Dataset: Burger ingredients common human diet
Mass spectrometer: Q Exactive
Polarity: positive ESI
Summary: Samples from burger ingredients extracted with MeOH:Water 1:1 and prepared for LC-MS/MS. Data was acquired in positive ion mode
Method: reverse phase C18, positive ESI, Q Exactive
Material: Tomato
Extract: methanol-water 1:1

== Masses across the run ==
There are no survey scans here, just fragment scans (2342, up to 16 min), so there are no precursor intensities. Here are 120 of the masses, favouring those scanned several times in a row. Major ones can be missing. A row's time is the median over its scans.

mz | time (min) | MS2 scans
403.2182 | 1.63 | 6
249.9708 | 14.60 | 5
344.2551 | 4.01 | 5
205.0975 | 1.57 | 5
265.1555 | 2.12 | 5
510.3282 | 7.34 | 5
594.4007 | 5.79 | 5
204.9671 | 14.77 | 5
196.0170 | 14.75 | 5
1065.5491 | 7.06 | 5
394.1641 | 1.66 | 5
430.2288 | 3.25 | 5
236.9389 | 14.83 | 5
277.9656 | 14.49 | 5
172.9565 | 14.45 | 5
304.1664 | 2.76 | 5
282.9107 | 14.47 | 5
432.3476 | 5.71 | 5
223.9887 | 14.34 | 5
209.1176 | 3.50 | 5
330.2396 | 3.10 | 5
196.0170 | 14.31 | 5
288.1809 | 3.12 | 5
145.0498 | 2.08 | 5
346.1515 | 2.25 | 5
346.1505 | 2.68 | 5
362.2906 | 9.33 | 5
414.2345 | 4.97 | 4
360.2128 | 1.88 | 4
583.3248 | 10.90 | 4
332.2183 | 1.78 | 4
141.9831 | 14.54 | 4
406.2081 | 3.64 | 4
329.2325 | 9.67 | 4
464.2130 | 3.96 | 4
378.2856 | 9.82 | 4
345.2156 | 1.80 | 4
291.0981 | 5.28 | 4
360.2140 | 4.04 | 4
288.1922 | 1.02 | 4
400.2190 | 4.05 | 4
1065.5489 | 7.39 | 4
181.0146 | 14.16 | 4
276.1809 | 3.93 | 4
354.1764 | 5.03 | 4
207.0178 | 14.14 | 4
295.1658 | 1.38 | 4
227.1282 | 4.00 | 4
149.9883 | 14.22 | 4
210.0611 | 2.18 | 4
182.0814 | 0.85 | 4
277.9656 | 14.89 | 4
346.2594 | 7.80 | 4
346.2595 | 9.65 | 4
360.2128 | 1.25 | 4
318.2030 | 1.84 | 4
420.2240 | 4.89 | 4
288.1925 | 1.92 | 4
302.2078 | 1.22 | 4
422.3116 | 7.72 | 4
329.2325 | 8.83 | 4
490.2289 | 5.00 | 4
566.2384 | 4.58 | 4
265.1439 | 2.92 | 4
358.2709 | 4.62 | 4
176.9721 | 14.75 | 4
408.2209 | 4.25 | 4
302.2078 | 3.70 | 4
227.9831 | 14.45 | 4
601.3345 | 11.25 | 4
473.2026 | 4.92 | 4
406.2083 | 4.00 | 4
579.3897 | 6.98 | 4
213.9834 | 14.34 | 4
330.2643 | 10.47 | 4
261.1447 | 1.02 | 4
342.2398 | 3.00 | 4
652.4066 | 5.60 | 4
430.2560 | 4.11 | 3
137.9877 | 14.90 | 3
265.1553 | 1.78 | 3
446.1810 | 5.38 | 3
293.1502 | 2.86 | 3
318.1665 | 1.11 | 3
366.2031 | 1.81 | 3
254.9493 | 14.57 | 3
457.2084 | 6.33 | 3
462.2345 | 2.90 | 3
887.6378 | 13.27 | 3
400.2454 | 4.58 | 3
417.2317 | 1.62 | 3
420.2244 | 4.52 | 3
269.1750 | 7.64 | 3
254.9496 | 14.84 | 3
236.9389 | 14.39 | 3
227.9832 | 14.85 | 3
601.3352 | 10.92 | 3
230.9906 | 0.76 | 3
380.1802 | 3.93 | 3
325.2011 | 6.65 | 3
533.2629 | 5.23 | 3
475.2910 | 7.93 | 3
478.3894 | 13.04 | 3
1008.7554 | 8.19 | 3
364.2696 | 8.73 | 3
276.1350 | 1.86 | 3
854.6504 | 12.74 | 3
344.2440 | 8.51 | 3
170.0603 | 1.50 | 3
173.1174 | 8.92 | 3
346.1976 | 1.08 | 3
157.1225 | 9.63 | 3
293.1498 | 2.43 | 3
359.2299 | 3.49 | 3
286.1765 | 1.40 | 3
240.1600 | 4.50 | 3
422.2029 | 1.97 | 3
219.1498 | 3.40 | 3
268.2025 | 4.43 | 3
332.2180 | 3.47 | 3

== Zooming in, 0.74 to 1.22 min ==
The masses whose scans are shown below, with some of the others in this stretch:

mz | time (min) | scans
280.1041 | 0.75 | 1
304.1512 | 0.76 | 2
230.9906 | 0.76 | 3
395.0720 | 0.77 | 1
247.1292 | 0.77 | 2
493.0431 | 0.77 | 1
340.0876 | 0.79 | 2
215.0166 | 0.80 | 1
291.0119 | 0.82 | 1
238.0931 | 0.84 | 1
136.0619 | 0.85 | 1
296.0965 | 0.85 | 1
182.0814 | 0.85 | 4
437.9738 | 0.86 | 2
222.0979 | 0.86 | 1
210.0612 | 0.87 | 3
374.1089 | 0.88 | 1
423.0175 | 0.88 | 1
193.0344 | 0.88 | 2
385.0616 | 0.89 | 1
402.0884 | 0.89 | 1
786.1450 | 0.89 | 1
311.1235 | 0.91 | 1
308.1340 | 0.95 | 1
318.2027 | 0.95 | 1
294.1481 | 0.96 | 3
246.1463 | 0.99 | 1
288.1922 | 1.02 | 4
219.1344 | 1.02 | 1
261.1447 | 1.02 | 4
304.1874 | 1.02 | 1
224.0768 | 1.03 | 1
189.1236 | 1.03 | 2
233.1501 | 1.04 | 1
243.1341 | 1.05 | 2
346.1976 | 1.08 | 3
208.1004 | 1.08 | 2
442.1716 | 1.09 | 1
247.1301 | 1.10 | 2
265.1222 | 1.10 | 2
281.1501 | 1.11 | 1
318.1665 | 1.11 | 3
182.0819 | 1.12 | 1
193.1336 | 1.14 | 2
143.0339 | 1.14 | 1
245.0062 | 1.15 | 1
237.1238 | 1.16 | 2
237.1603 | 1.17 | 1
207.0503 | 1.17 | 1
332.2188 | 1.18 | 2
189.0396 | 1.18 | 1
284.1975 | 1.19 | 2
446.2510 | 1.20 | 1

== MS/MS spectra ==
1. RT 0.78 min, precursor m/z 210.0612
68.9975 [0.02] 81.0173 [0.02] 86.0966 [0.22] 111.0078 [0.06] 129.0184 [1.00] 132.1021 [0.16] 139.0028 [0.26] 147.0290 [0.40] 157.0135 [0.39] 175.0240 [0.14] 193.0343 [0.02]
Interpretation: Composition C6H12NO7+; not identified further. Estimated probability 1.00. Class: Carboxylic acids and derivatives.
Annotated peaks: 175.0240: C6H7O6+ (H2O + NH3 lost) | 157.0135: C6H5O5+ (2 H2O + NH3 lost) | 147.0290: C5H7O5+ (CH5NO2 lost) | 129.0184: C5H5O4+ | 111.0078: C5H3O3+

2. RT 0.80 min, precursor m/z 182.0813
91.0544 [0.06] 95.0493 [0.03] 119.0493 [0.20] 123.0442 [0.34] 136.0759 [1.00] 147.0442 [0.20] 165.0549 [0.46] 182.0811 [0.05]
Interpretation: Putatively Tyrosine (C9H11NO3, [M+H]+): NC(Cc1ccc(O)cc1)C(=O)O.
Annotated peaks: 182.0811: C9H12NO3+ (precursor) | 165.0549: C9H9O3+ (NH3 lost) | 147.0442: C9H7O2+ (H2O + NH3 lost) | 136.0759: C8H10NO+ (CH2O2 lost) | 123.0442: C7H7O2+ (C2H5NO lost) | 119.0493: C8H7O+ (CH5NO2 lost) | 95.0493: C6H7O+ (C3H5NO2 lost) | 91.0544: C7H7+ (C2H5NO3 lost)

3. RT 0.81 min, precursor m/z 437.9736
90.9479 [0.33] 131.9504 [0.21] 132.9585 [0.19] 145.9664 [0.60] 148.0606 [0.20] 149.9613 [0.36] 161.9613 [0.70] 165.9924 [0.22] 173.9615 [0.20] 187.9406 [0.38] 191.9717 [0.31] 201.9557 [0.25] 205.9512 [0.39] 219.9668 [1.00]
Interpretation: Reads as inorganic or metal-containing ion. Estimated probability 0.80.

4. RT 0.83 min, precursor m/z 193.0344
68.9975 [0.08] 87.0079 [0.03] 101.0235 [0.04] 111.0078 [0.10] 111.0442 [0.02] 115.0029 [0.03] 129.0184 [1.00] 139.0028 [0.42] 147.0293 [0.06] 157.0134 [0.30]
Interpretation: Level 2: Citric acid | C6H8O7 | [M+H]+ | OC(CC(=O)O)(CC(=O)O)C(=O)O. (Organic acids and derivatives / Carboxylic acids and derivatives).
Annotated peaks: 157.0134: C6H5O5+ (2 H2O lost) | 147.0293: C5H7O5+ (CH2O2 lost) | 129.0184: C5H5O4+ (CH2O2 + H2O lost) | 115.0029: C4H3O4+ (C2H6O3 lost) | 111.0078: C5H3O3+ | 68.9975: C3HO2+ (C3H8O5 lost)

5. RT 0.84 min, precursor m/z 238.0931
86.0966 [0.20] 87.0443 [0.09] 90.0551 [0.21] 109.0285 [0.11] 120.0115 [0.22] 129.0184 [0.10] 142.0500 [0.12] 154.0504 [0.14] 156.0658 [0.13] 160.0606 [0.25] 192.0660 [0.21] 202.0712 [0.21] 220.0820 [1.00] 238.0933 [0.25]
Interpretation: C8H16NO7+; most likely C8H15NO7 as [M+H]+. No structure assigned. Estimated probability 0.90.
Annotated peaks: 238.0933: C8H16NO7+ (precursor) | 220.0820: C8H14NO6+ (H2O lost) | 202.0712: C8H12NO5+ (2 H2O lost) | 160.0606: C6H10NO4+ (C2H6O3 lost) | 156.0658: C7H10NO3+ | 154.0504: C7H8NO3+ | 142.0500: C6H8NO3+ | 129.0184: C5H5O4+ | 109.0285: C6H5O2+ | 90.0551: C3H8NO2+ (C5H8O5 lost) | 87.0443: C4H7O2+ (C4H9NO5 lost) | 86.0966: C5H12N+ (C3H4O7 lost)
Chance of each structure for C8H15NO7 [M+H]+: 2-(2,3,4,5,6-pentahydroxyhexylideneamino)acetic acid, O=C(O)CN=CC(O)C(O)C(O)C(O)CO (7%) | CC(NC(=O)C(O)C(O)C(O)CO)C(=O)O (in silico) (6%) | O=CC(NCC(=O)O)C(O)C(O)C(O)CO (6%) | other (81%)

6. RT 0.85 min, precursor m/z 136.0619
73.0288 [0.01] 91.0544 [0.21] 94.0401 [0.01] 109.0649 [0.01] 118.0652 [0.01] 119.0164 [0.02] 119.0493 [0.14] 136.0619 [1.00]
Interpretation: Composition C5H6N5+; not identified further.

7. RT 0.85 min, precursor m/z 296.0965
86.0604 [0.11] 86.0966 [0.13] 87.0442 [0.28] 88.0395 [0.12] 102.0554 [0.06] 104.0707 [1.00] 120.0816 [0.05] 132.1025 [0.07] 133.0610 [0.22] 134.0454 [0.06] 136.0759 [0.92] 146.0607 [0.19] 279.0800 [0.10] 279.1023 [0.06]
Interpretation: Fragments with one fitting formula: 136.0759 C8H10NO+, 132.1025 C6H14NO2+, 104.0707 C4H10NO2+, 102.0554 C4H8NO2+, 88.0395 C3H6NO2+, 87.0442 C4H7O2+, 86.0966 C5H12N+, 86.0604 C4H8NO+. Commonly read as 136.0759 (tyrosine immonium), though other structures fit.

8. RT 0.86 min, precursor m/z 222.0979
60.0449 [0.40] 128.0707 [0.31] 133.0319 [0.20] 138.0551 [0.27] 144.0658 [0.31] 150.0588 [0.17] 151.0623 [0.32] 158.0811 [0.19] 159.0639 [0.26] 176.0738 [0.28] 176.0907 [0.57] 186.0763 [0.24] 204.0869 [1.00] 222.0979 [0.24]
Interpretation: Composition C8H16NO6+; not identified further. Estimated probability 0.99.
Annotated peaks: 222.0979: C8H16NO6+ (precursor) | 204.0869: C8H14NO5+ (H2O lost) | 186.0763: C8H12NO4+ (2 H2O lost) | 158.0811: C7H12NO3+ (CH2O2 + H2O lost) | 151.0623: C8H9NO2+• | 144.0658: C6H10NO3+ (C2H6O3 lost) | 138.0551: C7H8NO2+ | 128.0707: C6H10NO2+ (C2H6O4 lost) | 60.0449: C2H6NO+ (C6H10O5 lost)

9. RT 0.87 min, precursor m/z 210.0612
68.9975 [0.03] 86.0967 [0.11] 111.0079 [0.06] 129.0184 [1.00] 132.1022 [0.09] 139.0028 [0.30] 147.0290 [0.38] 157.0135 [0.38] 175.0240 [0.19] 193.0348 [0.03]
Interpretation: Appears at about the same time as scan 4, and together they fit one molecule, C6H8O7, as [M+H]+ there and [M+NH4]+ here. C6H8O7, seen as [M+NH4]+; assigned to Citric acid, O=C(O)CC(O)(CC(=O)O)C(=O)O. Estimated probability 0.93. Class: Carboxylic acids and derivatives.
Annotated peaks: 175.0240: C6H7O6+ (H2O + NH3 lost) | 157.0135: C6H5O5+ (2 H2O + NH3 lost) | 147.0290: C5H7O5+ (CH5NO2 lost) | 129.0184: C5H5O4+ | 111.0079: C5H3O3+
Chance of each structure for C6H8O7 [M+NH4]+: Citric acid, O=C(O)CC(O)(CC(=O)O)C(=O)O (93%) | other (7%)

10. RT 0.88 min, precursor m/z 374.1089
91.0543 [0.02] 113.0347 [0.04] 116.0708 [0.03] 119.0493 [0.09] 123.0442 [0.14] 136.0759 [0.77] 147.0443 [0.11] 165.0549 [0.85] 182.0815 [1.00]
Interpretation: Precursor ion composition C15H20NO10+; no structure assigned.
Annotated peaks: 182.0815: C9H12NO3+ (C6H8O7 lost) | 165.0549: C9H9O3+ | 147.0443: C9H7O2+ | 123.0442: C7H7O2+ | 119.0493: C8H7O+

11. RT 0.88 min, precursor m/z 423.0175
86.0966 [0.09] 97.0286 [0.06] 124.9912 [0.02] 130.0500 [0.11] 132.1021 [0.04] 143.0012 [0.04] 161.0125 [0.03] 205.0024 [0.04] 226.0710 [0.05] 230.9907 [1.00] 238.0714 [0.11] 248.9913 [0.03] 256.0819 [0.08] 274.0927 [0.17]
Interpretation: Appears at about the same time as scan 4, and the two masses fit one molecule, C6H8O7, as [M+H]+ there and [2M+K]+ here. The ion is then C12H16KO14+.
Annotated peaks: 230.9907: C6H8KO7+ (C6H8O7 lost) | 97.0286: C5H5O2+

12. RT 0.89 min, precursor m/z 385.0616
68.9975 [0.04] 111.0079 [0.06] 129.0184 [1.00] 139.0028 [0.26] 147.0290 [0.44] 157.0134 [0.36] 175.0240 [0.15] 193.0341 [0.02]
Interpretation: Elutes with scan 4, and together they fit one molecule, C6H8O7, as [M+H]+ there and [2M+H]+ here. That would make the ion C12H17O14+.
Annotated peaks: 175.0240: C6H7O6+ | 157.0134: C6H5O5+ | 147.0290: C5H7O5+ | 129.0184: C5H5O4+ | 111.0079: C5H3O3+

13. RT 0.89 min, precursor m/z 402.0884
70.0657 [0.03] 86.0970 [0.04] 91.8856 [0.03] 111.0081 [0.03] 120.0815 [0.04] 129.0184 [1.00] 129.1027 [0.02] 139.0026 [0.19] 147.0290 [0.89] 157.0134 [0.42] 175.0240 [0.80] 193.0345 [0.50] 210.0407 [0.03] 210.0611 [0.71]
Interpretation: Elutes with scan 4, and together they fit one molecule, C6H8O7, as [M+H]+ there and [2M+NH4]+ here. The ion is then C12H20NO14+.
Annotated peaks: 210.0611: C6H12NO7+ (C6H8O7 lost) | 193.0345: C6H9O7+ | 175.0240: C6H7O6+ | 157.0134: C6H5O5+ | 147.0290: C5H7O5+ | 129.0184: C5H5O4+

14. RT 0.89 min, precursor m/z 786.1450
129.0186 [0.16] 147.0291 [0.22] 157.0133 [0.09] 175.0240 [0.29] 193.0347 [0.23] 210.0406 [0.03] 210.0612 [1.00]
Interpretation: Fragments with one fitting formula: 157.0133 C6H5O5+, 147.0291 C5H7O5+, 129.0186 C5H5O4+.

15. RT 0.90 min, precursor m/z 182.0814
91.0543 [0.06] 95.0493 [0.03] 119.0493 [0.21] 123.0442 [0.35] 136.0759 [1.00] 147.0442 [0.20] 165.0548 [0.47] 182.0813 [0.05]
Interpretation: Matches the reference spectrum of Tyrosine. Formula C9H11NO3, ion [M+H]+, structure NC(Cc1ccc(O)cc1)C(=O)O. (Organic acids and derivatives / Carboxylic acids and derivatives).
Annotated peaks: 182.0813: C9H12NO3+ (precursor) | 165.0548: C9H9O3+ (NH3 lost) | 147.0442: C9H7O2+ (H2O + NH3 lost) | 136.0759: C8H10NO+ (CH2O2 lost) | 123.0442: C7H7O2+ (C2H5NO lost) | 119.0493: C8H7O+ (CH5NO2 lost) | 95.0493: C6H7O+ (C3H5NO2 lost) | 91.0543: C7H7+ (C2H5NO3 lost)

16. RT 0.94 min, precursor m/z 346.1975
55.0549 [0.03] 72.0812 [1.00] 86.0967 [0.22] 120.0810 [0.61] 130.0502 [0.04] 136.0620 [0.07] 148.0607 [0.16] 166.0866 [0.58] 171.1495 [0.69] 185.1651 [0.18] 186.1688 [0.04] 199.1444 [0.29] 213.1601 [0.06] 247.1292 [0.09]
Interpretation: C15H28N3O6+; most likely C15H27N3O6 as [M+H]+. No structure assigned. Estimated probability 0.97.
Annotated peaks: 247.1292: C10H19N2O5+ (C5H9NO lost) | 213.1601: C11H21N2O2+ (C4H7NO4 lost) | 199.1444: C10H19N2O2+ (C5H9NO4 lost) | 185.1651: C10H21N2O+ (C5H7NO5 lost) | 171.1495: C9H19N2O+ (C6H9NO5 lost) | 166.0866: C9H12NO2+ (C6H16N2O4 lost) | 148.0607: C5H10NO4+ (C10H18N2O2 lost) | 120.0810: C8H10N+ | 86.0967: C5H12N+ | 72.0812: C4H10N+
Chance of each structure for C15H27N3O6 [M+H]+: Val-Leu-Asp, CC(C)CC(NC(=O)C(N)C(C)C)C(=O)NC(CC(=O)O)C(=O)O (4%) | Leu-Val-Asp, CC(C)CC(N)C(=O)NC(C(=O)NC(CC(=O)O)C(=O)O)C(C)C (3%) | Leu-Asp-Val, CC(C)CC(N)C(=O)NC(CC(=O)O)C(=O)NC(C(=O)O)C(C)C (3%) | other (90%)

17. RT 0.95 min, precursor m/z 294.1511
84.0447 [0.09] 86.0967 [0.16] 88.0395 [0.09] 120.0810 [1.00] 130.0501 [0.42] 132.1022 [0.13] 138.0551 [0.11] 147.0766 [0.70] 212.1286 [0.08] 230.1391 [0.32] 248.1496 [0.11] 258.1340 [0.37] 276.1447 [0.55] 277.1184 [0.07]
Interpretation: Fragments with one fitting formula: 138.0551 C7H8NO2+, 132.1022 C6H14NO2+, 120.0810 C8H10N+, 88.0395 C3H6NO2+, 86.0967 C5H12N+, 84.0447 C4H6NO+. Commonly read as 120.0810 (phenylalanine immonium), 86.0967 (leucine or isoleucine immonium), though other structures fit.

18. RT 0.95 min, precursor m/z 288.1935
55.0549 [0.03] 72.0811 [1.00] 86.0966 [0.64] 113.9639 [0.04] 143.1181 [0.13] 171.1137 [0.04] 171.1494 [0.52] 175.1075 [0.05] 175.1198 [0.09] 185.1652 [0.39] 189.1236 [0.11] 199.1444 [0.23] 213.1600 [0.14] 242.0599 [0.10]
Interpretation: C13H26N3O4+; most likely C13H25N3O4 as [M+H]+. No structure assigned. Estimated probability 0.96.
Annotated peaks: 213.1600: C11H21N2O2+ (C2H5NO2 lost) | 199.1444: C10H19N2O2+ (C3H7NO2 lost) | 189.1236: C8H17N2O3+ (C5H9NO lost) | 185.1652: C10H21N2O+ (C3H5NO3 lost) | 175.1075: C7H15N2O3+ (C6H11NO lost) | 171.1494: C9H19N2O+ (C4H7NO3 lost) | 171.1137: C8H15N2O2+ (C5H11NO2 lost) | 143.1181: C7H15N2O+ (C6H11NO3 lost) | 86.0966: C5H12N+ | 72.0811: C4H10N+
Chance of each structure for C13H25N3O4 [M+H]+: Val-Val-Ala, CC(NC(=O)C(NC(=O)C(N)C(C)C)C(C)C)C(=O)O (27%) | Val-Ala-Val, CC(NC(=O)C(N)C(C)C)C(=O)NC(C(=O)O)C(C)C (7%) | other (66%)

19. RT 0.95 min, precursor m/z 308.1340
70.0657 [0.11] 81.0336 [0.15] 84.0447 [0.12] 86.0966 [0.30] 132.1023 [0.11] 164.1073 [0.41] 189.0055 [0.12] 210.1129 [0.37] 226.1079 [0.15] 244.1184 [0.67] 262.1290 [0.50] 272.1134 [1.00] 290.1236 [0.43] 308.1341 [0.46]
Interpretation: C12H22NO8+; most likely C12H21NO8 as [M+H]+. No structure assigned. Estimated probability 0.88. Class: Carboxylic acids and derivatives.
Annotated peaks: 308.1341: C12H22NO8+ (precursor) | 290.1236: C12H20NO7+ (H2O lost) | 272.1134: C12H18NO6+ (2 H2O lost) | 262.1290: C11H20NO6+ (CH2O2 lost) | 244.1184: C11H18NO5+ (CH2O2 + H2O lost) | 226.1079: C11H16NO4+ | 210.1129: C11H16NO3+ | 164.1073: C10H14NO+ | 132.1023: C6H14NO2+ (C6H8O6 lost) | 86.0966: C5H12N+ | 84.0447: C4H6NO+ | 81.0336: C5H5O+ | 70.0657: C4H8N+
Chance of each structure for C12H21NO8 [M+H]+: CC(C)CC(NC(=O)C(O)C(O)C(O)C(O)C=O)C(=O)O (in silico) (11%) | CC(C)CC(NC(=O)C1OC(O)C(O)C(O)C1O)C(=O)O (in silico) (5%) | other (84%)

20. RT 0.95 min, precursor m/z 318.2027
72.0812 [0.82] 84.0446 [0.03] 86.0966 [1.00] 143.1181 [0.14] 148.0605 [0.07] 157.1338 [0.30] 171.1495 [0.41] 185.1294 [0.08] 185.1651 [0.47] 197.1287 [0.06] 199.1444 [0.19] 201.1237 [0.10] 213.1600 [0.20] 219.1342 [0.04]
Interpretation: C14H28N3O5+; most likely C14H27N3O5 as [M+H]+. No structure assigned. Estimated probability 0.98. Class: Polypeptides.
Annotated peaks: 213.1600: C11H21N2O2+ (C3H7NO3 lost) | 201.1237: C9H17N2O3+ (C5H11NO2 lost) | 199.1444: C10H19N2O2+ (C4H9NO3 lost) | 197.1287: C10H17N2O2+ (C4H11NO3 lost) | 185.1651: C10H21N2O+ (C4H7NO4 lost) | 185.1294: C9H17N2O2+ (C5H11NO3 lost) | 171.1495: C9H19N2O+ (C5H9NO4 lost) | 157.1338: C8H17N2O+ (C6H11NO4 lost) | 148.0605: C5H10NO4+ (C9H18N2O lost) | 143.1181: C7H15N2O+ (C7H13NO4 lost) | 86.0966: C5H12N+ | 72.0812: C4H10N+

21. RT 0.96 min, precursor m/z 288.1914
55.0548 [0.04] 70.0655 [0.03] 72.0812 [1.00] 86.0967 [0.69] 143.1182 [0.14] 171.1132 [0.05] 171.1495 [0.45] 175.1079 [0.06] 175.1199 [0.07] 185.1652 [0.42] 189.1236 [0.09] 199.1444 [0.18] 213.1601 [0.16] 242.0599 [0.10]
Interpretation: C13H26N3O4+; most likely C13H25N3O4 as [M+H]+. No structure assigned. Estimated probability 0.97.
Annotated peaks: 213.1601: C11H21N2O2+ (C2H5NO2 lost) | 199.1444: C10H19N2O2+ (C3H7NO2 lost) | 189.1236: C8H17N2O3+ (C5H9NO lost) | 185.1652: C10H21N2O+ (C3H5NO3 lost) | 175.1079: C7H15N2O3+ (C6H11NO lost) | 171.1495: C9H19N2O+ (C4H7NO3 lost) | 171.1132: C8H15N2O2+ (C5H11NO2 lost) | 143.1182: C7H15N2O+ (C6H11NO3 lost) | 86.0967: C5H12N+ | 72.0812: C4H10N+
Chance of each structure for C13H25N3O4 [M+H]+: Val-Val-Ala, CC(NC(=O)C(NC(=O)C(N)C(C)C)C(C)C)C(=O)O (27%) | Val-Ala-Val, CC(NC(=O)C(N)C(C)C)C(=O)NC(C(=O)O)C(C)C (7%) | other (66%)

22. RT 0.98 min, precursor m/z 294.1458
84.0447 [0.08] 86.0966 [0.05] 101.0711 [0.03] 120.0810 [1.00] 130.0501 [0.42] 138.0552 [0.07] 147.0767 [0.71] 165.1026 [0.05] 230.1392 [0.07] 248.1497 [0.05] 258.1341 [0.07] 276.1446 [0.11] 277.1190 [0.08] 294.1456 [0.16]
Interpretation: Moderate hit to Phe-Gln, NC(=O)CCC(NC(=O)C(N)Cc1ccccc1)C(=O)O; C14H19N3O4 as [M+H]+. The formula is firmer than the structure.
Annotated peaks: 294.1456: C14H20N3O4+ (precursor) | 277.1190: C14H17N2O4+ (NH3 lost) | 165.1026: C9H13N2O+ (C5H7NO3 lost) | 147.0767: C5H11N2O3+ (C9H9NO lost) | 138.0552: C7H8NO2+ (C7H12N2O2 lost) | 130.0501: C5H8NO3+ (C9H12N2O lost) | 120.0810: C8H10N+ (C6H10N2O4 lost) | 101.0711: C4H9N2O+ (C10H11NO3 lost) | 86.0966: C5H12N+ | 84.0447: C4H6NO+

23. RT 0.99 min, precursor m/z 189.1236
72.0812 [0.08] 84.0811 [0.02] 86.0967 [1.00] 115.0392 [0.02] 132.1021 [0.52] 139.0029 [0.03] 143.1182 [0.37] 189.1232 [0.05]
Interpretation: C8H17N2O3+; most likely C8H16N2O3 as [M+H]+. No structure assigned. Estimated probability 0.96.
Annotated peaks: 189.1232: C8H17N2O3+ (precursor) | 143.1182: C7H15N2O+ (CH2O2 lost) | 132.1021: C6H14NO2+ (C2H3NO lost) | 86.0967: C5H12N+ (C3H5NO3 lost) | 72.0812: C4H10N+ (C4H7NO3 lost)
Chance of each structure for C8H16N2O3 [M+H]+: Gly-Ile, CCC(C)C(NC(=O)CN)C(=O)O (15%) | Gly-Leu, CC(C)CC(NC(=O)CN)C(=O)O (12%) | other (73%)

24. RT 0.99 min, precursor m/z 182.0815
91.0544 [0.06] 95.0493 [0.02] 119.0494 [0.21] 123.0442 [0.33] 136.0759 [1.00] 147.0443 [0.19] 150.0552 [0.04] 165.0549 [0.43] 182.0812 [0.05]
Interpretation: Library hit: Tyrosine; C9H11NO3; [M+H]+; NC(Cc1ccc(O)cc1)C(=O)O. Class: Organic acids and derivatives > Carboxylic acids and derivatives.
Annotated peaks: 182.0812: C9H12NO3+ (precursor) | 165.0549: C9H9O3+ (NH3 lost) | 147.0443: C9H7O2+ (H2O + NH3 lost) | 136.0759: C8H10NO+ (CH2O2 lost) | 123.0442: C7H7O2+ (C2H5NO lost) | 119.0494: C8H7O+ (CH5NO2 lost) | 95.0493: C6H7O+ (C3H5NO2 lost) | 91.0544: C7H7+ (C2H5NO3 lost)

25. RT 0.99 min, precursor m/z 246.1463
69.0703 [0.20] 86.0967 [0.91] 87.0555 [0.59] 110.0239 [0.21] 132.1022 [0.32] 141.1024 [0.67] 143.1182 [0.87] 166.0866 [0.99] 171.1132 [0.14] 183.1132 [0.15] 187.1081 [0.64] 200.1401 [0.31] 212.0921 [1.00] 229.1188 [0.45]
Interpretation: Composition C10H20N3O4+; not identified further. Estimated probability 1.00. Class: Carboxylic acids and derivatives.
Annotated peaks: 229.1188: C10H17N2O4+ (NH3 lost) | 200.1401: C9H18N3O2+ (CH2O2 lost) | 187.1081: C8H15N2O3+ (C2H5NO lost) | 183.1132: C9H15N2O2+ (CH5NO2 lost) | 171.1132: C8H15N2O2+ (C2H5NO2 lost) | 166.0866: C9H12NO2+ | 143.1182: C7H15N2O+ (C3H5NO3 lost) | 141.1024: C7H13N2O+ (C3H7NO3 lost) | 132.1022: C6H14NO2+ (C4H6N2O2 lost) | 110.0239: C5H4NO2+ | 87.0555: C3H7N2O+ (C7H13NO3 lost) | 86.0967: C5H12N+ (C5H8N2O4 lost) | 69.0703: C5H9+ (C5H11N3O4 lost)

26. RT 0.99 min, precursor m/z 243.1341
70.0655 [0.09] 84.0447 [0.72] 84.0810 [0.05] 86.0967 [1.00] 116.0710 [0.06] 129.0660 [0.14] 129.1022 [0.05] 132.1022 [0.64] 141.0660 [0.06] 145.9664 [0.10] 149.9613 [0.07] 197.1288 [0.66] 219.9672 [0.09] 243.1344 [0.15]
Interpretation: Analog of Pyroglutamylvaline (CC(C)C(NC(=O)C1CCC(=O)N1)C(=O)O); mass difference +14.0157, +CH2. (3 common, 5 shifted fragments) That gives C11H18N2O4 ([M+H]+). The scaffold is a hypothesis.
Annotated peaks: 243.1344: C11H19N2O4+ (precursor) | 197.1288: C10H17N2O2+ (CH2O2 lost) | 132.1022: C6H14NO2+ (C5H5NO2 lost) | 129.0660: C5H9N2O2+ (C6H10O2 lost) | 116.0710: C5H10NO2+ (C6H9NO2 lost) | 86.0967: C5H12N+ (C6H7NO4 lost) | 84.0810: C5H10N+ (C6H9NO4 lost) | 84.0447: C4H6NO+ (C7H13NO3 lost) | 70.0655: C4H8N+ (C7H11NO4 lost)

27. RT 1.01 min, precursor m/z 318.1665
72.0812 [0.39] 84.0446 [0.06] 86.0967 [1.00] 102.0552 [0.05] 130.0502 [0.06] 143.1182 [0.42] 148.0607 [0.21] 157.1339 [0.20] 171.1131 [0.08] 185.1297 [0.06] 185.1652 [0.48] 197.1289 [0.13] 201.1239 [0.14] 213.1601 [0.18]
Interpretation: C13H24N3O6+; most likely C13H23N3O6 as [M+H]+. No structure assigned. Estimated probability 0.98. Class: Polypeptides.
Annotated peaks: 213.1601: C11H21N2O2+ (C2H3NO4 lost) | 201.1239: C9H17N2O3+ (C4H7NO3 lost) | 197.1289: C10H17N2O2+ (C3H7NO4 lost) | 185.1652: C10H21N2O+ (C3H3NO5 lost) | 171.1131: C8H15N2O2+ (C5H9NO4 lost) | 157.1339: C8H17N2O+ (C5H7NO5 lost) | 148.0607: C5H10NO4+ (C8H14N2O2 lost) | 143.1182: C7H15N2O+ (C6H9NO5 lost) | 130.0502: C5H8NO3+ (C8H16N2O3 lost) | 102.0552: C4H8NO2+ | 86.0967: C5H12N+ | 84.0446: C4H6NO+ | 72.0812: C4H10N+

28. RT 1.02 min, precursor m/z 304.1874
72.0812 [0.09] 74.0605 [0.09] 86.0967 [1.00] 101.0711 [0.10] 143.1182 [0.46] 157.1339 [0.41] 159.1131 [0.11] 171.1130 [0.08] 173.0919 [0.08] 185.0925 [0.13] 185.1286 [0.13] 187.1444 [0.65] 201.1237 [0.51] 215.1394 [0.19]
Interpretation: C13H26N3O5+; most likely C13H25N3O5 as [M+H]+. No structure assigned. Estimated probability 0.98. Class: Polypeptides.
Annotated peaks: 215.1394: C10H19N2O3+ (C3H7NO2 lost) | 201.1237: C9H17N2O3+ (C4H9NO2 lost) | 187.1444: C9H19N2O2+ (C4H7NO3 lost) | 185.1286: C9H17N2O2+ (C4H9NO3 lost) | 185.0925: C8H13N2O3+ (C5H13NO2 lost) | 173.0919: C7H13N2O3+ (C6H13NO2 lost) | 171.1130: C8H15N2O2+ (C5H11NO3 lost) | 159.1131: C7H15N2O2+ (C6H11NO3 lost) | 157.1339: C8H17N2O+ (C5H9NO4 lost) | 143.1182: C7H15N2O+ (C6H11NO4 lost) | 101.0711: C4H9N2O+ | 86.0967: C5H12N+ | 74.0605: C3H8NO+ | 72.0812: C4H10N+

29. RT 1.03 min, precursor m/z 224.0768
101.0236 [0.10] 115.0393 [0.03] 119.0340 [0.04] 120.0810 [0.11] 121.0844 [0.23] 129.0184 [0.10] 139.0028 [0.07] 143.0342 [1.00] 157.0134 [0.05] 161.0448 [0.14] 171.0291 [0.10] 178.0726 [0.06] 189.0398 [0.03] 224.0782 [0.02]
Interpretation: C7H14NO7+; most likely C7H10O7 as [M+NH4]+. No structure assigned. Estimated probability 0.97. Class: Carboxylic acids and derivatives.
Annotated peaks: 224.0782: C7H14NO7+ (precursor) | 171.0291: C7H7O5+ (2 H2O + NH3 lost) | 161.0448: C6H9O5+ (CH5NO2 lost) | 157.0134: C6H5O5+ | 143.0342: C6H7O4+ | 129.0184: C5H5O4+ | 119.0340: C4H7O4+ (C3H7NO3 lost) | 101.0236: C4H5O3+ (C3H9NO4 lost)
Chance of each structure for C7H10O7 [M+NH4]+: 3-Hydroxy-3-(methoxycarbonyl)pentanedioic acid, COC(=O)C(O)(CC(=O)O)CC(=O)O (12%) | 2-hydroxy-2-(2-methoxy-2-oxoethyl)butanedioic acid, COC(=O)CC(O)(CC(=O)O)C(=O)O (8%) | other (80%)

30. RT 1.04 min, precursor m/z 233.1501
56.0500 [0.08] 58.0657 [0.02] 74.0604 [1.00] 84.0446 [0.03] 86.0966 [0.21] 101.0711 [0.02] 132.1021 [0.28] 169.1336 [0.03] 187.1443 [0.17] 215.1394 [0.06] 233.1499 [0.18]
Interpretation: C10H21N2O4+; most likely C10H20N2O4 as [M+H]+. No structure assigned. Estimated probability 0.99. Class: Carboxylic acids and derivatives.
Annotated peaks: 233.1499: C10H21N2O4+ (precursor) | 215.1394: C10H19N2O3+ (H2O lost) | 187.1443: C9H19N2O2+ (CH2O2 lost) | 132.1021: C6H14NO2+ (C4H7NO2 lost) | 86.0966: C5H12N+ (C5H9NO4 lost) | 74.0604: C3H8NO+ (C7H13NO3 lost) | 56.0500: C3H6N+ (C7H15NO4 lost)

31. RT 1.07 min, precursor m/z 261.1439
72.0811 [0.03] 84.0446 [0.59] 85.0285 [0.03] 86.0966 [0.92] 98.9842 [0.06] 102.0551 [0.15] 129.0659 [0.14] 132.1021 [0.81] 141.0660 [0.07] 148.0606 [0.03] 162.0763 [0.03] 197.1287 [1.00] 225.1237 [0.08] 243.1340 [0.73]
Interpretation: C11H21N2O5+; most likely C11H20N2O5 as [M+H]+. No structure assigned. Estimated probability 0.98. Class: Carboxylic acids and derivatives.
Annotated peaks: 243.1340: C11H19N2O4+ (H2O lost) | 225.1237: C11H17N2O3+ (2 H2O lost) | 197.1287: C10H17N2O2+ (CH2O2 + H2O lost) | 141.0660: C6H9N2O2+ (C5H12O3 lost) | 132.1021: C6H14NO2+ (C5H7NO3 lost) | 129.0659: C5H9N2O2+ (C6H12O3 lost) | 102.0551: C4H8NO2+ (C7H13NO3 lost) | 86.0966: C5H12N+ (C6H9NO5 lost) | 84.0446: C4H6NO+ (C7H15NO4 lost)
Chance of each structure for C11H20N2O5 [M+H]+: glutamylisoleucine, CCC(C)C(NC(=O)C(N)CCC(=O)O)C(=O)O (43%) | Glu-Leu, CC(C)CC(NC(=O)C(N)CCC(=O)O)C(=O)O (3%) | gamma-Glu-Ile, CCC(C)C(NC(=O)CCC(N)C(=O)O)C(=O)O (3%) | other (51%)

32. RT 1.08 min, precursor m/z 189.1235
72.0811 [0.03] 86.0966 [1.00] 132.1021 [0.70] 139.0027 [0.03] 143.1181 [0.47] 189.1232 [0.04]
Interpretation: C8H17N2O3+; most likely C8H16N2O3 as [M+H]+. No structure assigned. Estimated probability 0.97. Class: Carboxylic acids and derivatives.
Annotated peaks: 189.1232: C8H17N2O3+ (precursor) | 143.1181: C7H15N2O+ (CH2O2 lost) | 132.1021: C6H14NO2+ (C2H3NO lost) | 86.0966: C5H12N+ (C3H5NO3 lost)
Chance of each structure for C8H16N2O3 [M+H]+: Gly-Ile, CCC(C)C(NC(=O)CN)C(=O)O (15%) | Gly-Leu, CC(C)CC(NC(=O)CN)C(=O)O (12%) | other (73%)

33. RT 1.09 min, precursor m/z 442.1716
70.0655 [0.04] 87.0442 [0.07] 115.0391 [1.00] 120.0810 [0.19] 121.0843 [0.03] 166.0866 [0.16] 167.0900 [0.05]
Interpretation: C20H28NO10+; most likely C20H27NO10 as [M+H]+. No structure assigned. Estimated probability 0.93. Class: Carboxylic acids and derivatives.
Annotated peaks: 166.0866: C9H12NO2+ | 120.0810: C8H10N+ | 115.0391: C5H7O3+ | 87.0442: C4H7O2+
Chance of each structure: O=C(CCCC(=O)OC1OC(CO)C(O)C(O)C1O)NC(Cc1ccccc1)C(=O)O as [M+H]+ (in silico) (9%) | C=C(C(=O)OCC1OC(OC(=O)C=Cc2ccccc2)C(O)C(O)C1O)C(O)CO as [M+NH4]+ (5%) | COC(=O)CCC(=O)NC(Cc1ccccc1)C(=O)OC1OC(CO)C(O)C(O)C1O as [M+H]+ (in silico) (3%) | other (83%)

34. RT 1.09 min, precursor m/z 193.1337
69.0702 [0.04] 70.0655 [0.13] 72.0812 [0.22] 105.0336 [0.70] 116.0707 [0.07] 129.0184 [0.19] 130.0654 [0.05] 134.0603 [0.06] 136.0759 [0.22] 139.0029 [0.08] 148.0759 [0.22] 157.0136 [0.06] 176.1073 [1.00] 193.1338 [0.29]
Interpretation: Likely Aminobutyl benzamide, NCCCCNC(=O)c1ccccc1 (C11H16N2O, [M+H]+). Estimated probability 0.72. Class: Benzene and substituted derivatives.
Annotated peaks: 193.1338: C11H17N2O+ (precursor) | 176.1073: C11H14NO+ (NH3 lost) | 148.0759: C9H10NO+ (C2H7N lost) | 136.0759: C8H10NO+ (piece *CNC(=O)c1ccccc1) | 134.0603: C8H8NO+ (piece *CNC(=O)c1ccccc1) | 130.0654: C9H8N+ | 105.0336: C7H5O+ benzoyl | 72.0812: C4H10N+ (piece *CCCCN) | 70.0655: C4H8N+ (C7H9NO lost)
Chance of each structure for C11H16N2O [M+H]+: Aminobutyl benzamide, NCCCCNC(=O)c1ccccc1 (72%) | other (28%)

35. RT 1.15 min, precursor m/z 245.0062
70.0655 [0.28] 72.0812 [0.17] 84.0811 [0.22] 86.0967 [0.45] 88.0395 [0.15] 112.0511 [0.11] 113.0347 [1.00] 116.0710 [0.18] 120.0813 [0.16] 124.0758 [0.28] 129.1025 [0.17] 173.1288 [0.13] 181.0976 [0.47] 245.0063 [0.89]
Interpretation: Fragments with one fitting formula: 113.0347 C4H5N2O2+, 112.0511 C4H6N3O+, 88.0395 C3H6NO2+.

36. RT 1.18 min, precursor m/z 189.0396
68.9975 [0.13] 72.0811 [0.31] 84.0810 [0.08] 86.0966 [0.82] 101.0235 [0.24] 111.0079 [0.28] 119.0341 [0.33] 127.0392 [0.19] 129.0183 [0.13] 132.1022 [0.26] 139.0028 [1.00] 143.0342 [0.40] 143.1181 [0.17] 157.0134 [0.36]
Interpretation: Mass differences fit CH4O to 157.0134, CH2O2 to 143.0342, C2H4O2 to 129.0183. Fragments with one fitting formula: 157.0134 C6H5O5+, 143.0342 C6H7O4+, 129.0183 C5H5O4+, 127.0392 C6H7O3+, 119.0341 C4H7O4+, 111.0079 C5H3O3+, 101.0235 C4H5O3+.

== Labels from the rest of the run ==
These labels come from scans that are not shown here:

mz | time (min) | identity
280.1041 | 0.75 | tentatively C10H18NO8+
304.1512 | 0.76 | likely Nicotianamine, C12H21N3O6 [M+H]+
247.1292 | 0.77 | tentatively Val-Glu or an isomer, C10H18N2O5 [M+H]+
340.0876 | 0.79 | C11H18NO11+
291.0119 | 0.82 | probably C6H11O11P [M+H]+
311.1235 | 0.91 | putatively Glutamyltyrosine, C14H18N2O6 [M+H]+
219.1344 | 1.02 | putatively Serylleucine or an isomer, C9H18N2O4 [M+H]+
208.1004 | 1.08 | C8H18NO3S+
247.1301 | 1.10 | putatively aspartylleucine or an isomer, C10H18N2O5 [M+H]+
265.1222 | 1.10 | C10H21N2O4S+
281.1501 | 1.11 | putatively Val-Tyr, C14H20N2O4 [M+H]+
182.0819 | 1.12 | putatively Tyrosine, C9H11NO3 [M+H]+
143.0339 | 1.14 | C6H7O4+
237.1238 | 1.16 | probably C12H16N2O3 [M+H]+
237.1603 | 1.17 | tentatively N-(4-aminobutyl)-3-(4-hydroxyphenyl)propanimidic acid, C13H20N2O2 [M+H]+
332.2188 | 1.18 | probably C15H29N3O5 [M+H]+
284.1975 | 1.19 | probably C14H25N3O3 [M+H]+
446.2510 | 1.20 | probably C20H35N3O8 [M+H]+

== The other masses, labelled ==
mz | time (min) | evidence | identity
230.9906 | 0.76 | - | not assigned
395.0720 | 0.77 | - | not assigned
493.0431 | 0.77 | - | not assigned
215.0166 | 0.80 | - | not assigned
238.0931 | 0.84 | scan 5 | probably C8H15NO7 [M+H]+
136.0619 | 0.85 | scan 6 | probably C5H6N5+
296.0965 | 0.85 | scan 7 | not assigned
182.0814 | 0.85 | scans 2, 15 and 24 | putatively Tyrosine, C9H11NO3 [M+H]+
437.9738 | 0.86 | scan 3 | probably an inorganic or metal-containing ion
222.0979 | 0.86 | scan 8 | C8H16NO6+
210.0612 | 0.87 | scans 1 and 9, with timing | probably [M+NH4]+ of the molecule that gives 193.0344 (putatively Citric acid)
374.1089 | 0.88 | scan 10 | C15H20NO10+
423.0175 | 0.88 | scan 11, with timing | probably [2M+K]+ of the molecule that gives 193.0344 (putatively Citric acid)
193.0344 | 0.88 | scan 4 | putatively Citric acid, C6H8O7 [M+H]+
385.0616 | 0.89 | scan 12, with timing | probably [2M+H]+ of the molecule that gives 193.0344 (putatively Citric acid)
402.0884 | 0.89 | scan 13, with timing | probably [2M+NH4]+ of the molecule that gives 193.0344 (putatively Citric acid)
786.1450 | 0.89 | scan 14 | not assigned
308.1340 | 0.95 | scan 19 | probably C12H21NO8 [M+H]+
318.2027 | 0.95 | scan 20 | probably C14H27N3O5 [M+H]+
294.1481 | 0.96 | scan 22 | tentatively Phe-Gln or an isomer, C14H19N3O4 [M+H]+
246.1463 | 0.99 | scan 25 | C10H20N3O4+
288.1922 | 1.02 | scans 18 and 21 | probably C13H25N3O4 [M+H]+
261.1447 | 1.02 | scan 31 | probably C11H20N2O5 [M+H]+
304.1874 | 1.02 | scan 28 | probably C13H25N3O5 [M+H]+
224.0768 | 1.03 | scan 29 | probably C7H10O7 [M+NH4]+
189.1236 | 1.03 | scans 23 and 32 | probably C8H16N2O3 [M+H]+
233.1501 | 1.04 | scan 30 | probably C10H20N2O4 [M+H]+
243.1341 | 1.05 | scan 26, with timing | probably [M+H-H2O]+ of the molecule that gives 261.1447 (C11H20N2O5)
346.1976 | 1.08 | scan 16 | probably C15H27N3O6 [M+H]+
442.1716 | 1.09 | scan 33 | probably C20H27NO10 [M+H]+
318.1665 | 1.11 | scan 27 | probably C13H23N3O6 [M+H]+
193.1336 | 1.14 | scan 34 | likely Aminobutyl benzamide, C11H16N2O [M+H]+
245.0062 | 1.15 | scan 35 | not assigned
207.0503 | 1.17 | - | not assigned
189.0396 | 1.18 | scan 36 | not assigned

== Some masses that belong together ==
- At 0.88 min, 5 masses probably come from one molecule, putatively Citric acid (C6H8O7): 193.0344 [M+H]+, 210.0612 [M+NH4]+, 385.0616 [2M+H]+, 402.0884 [2M+NH4]+ and 423.0175 [2M+K]+.
- At 1.02 min, 2 masses probably come from one molecule, C11H20N2O5: 261.1447 [M+H]+ and 243.1341 [M+H-H2O]+.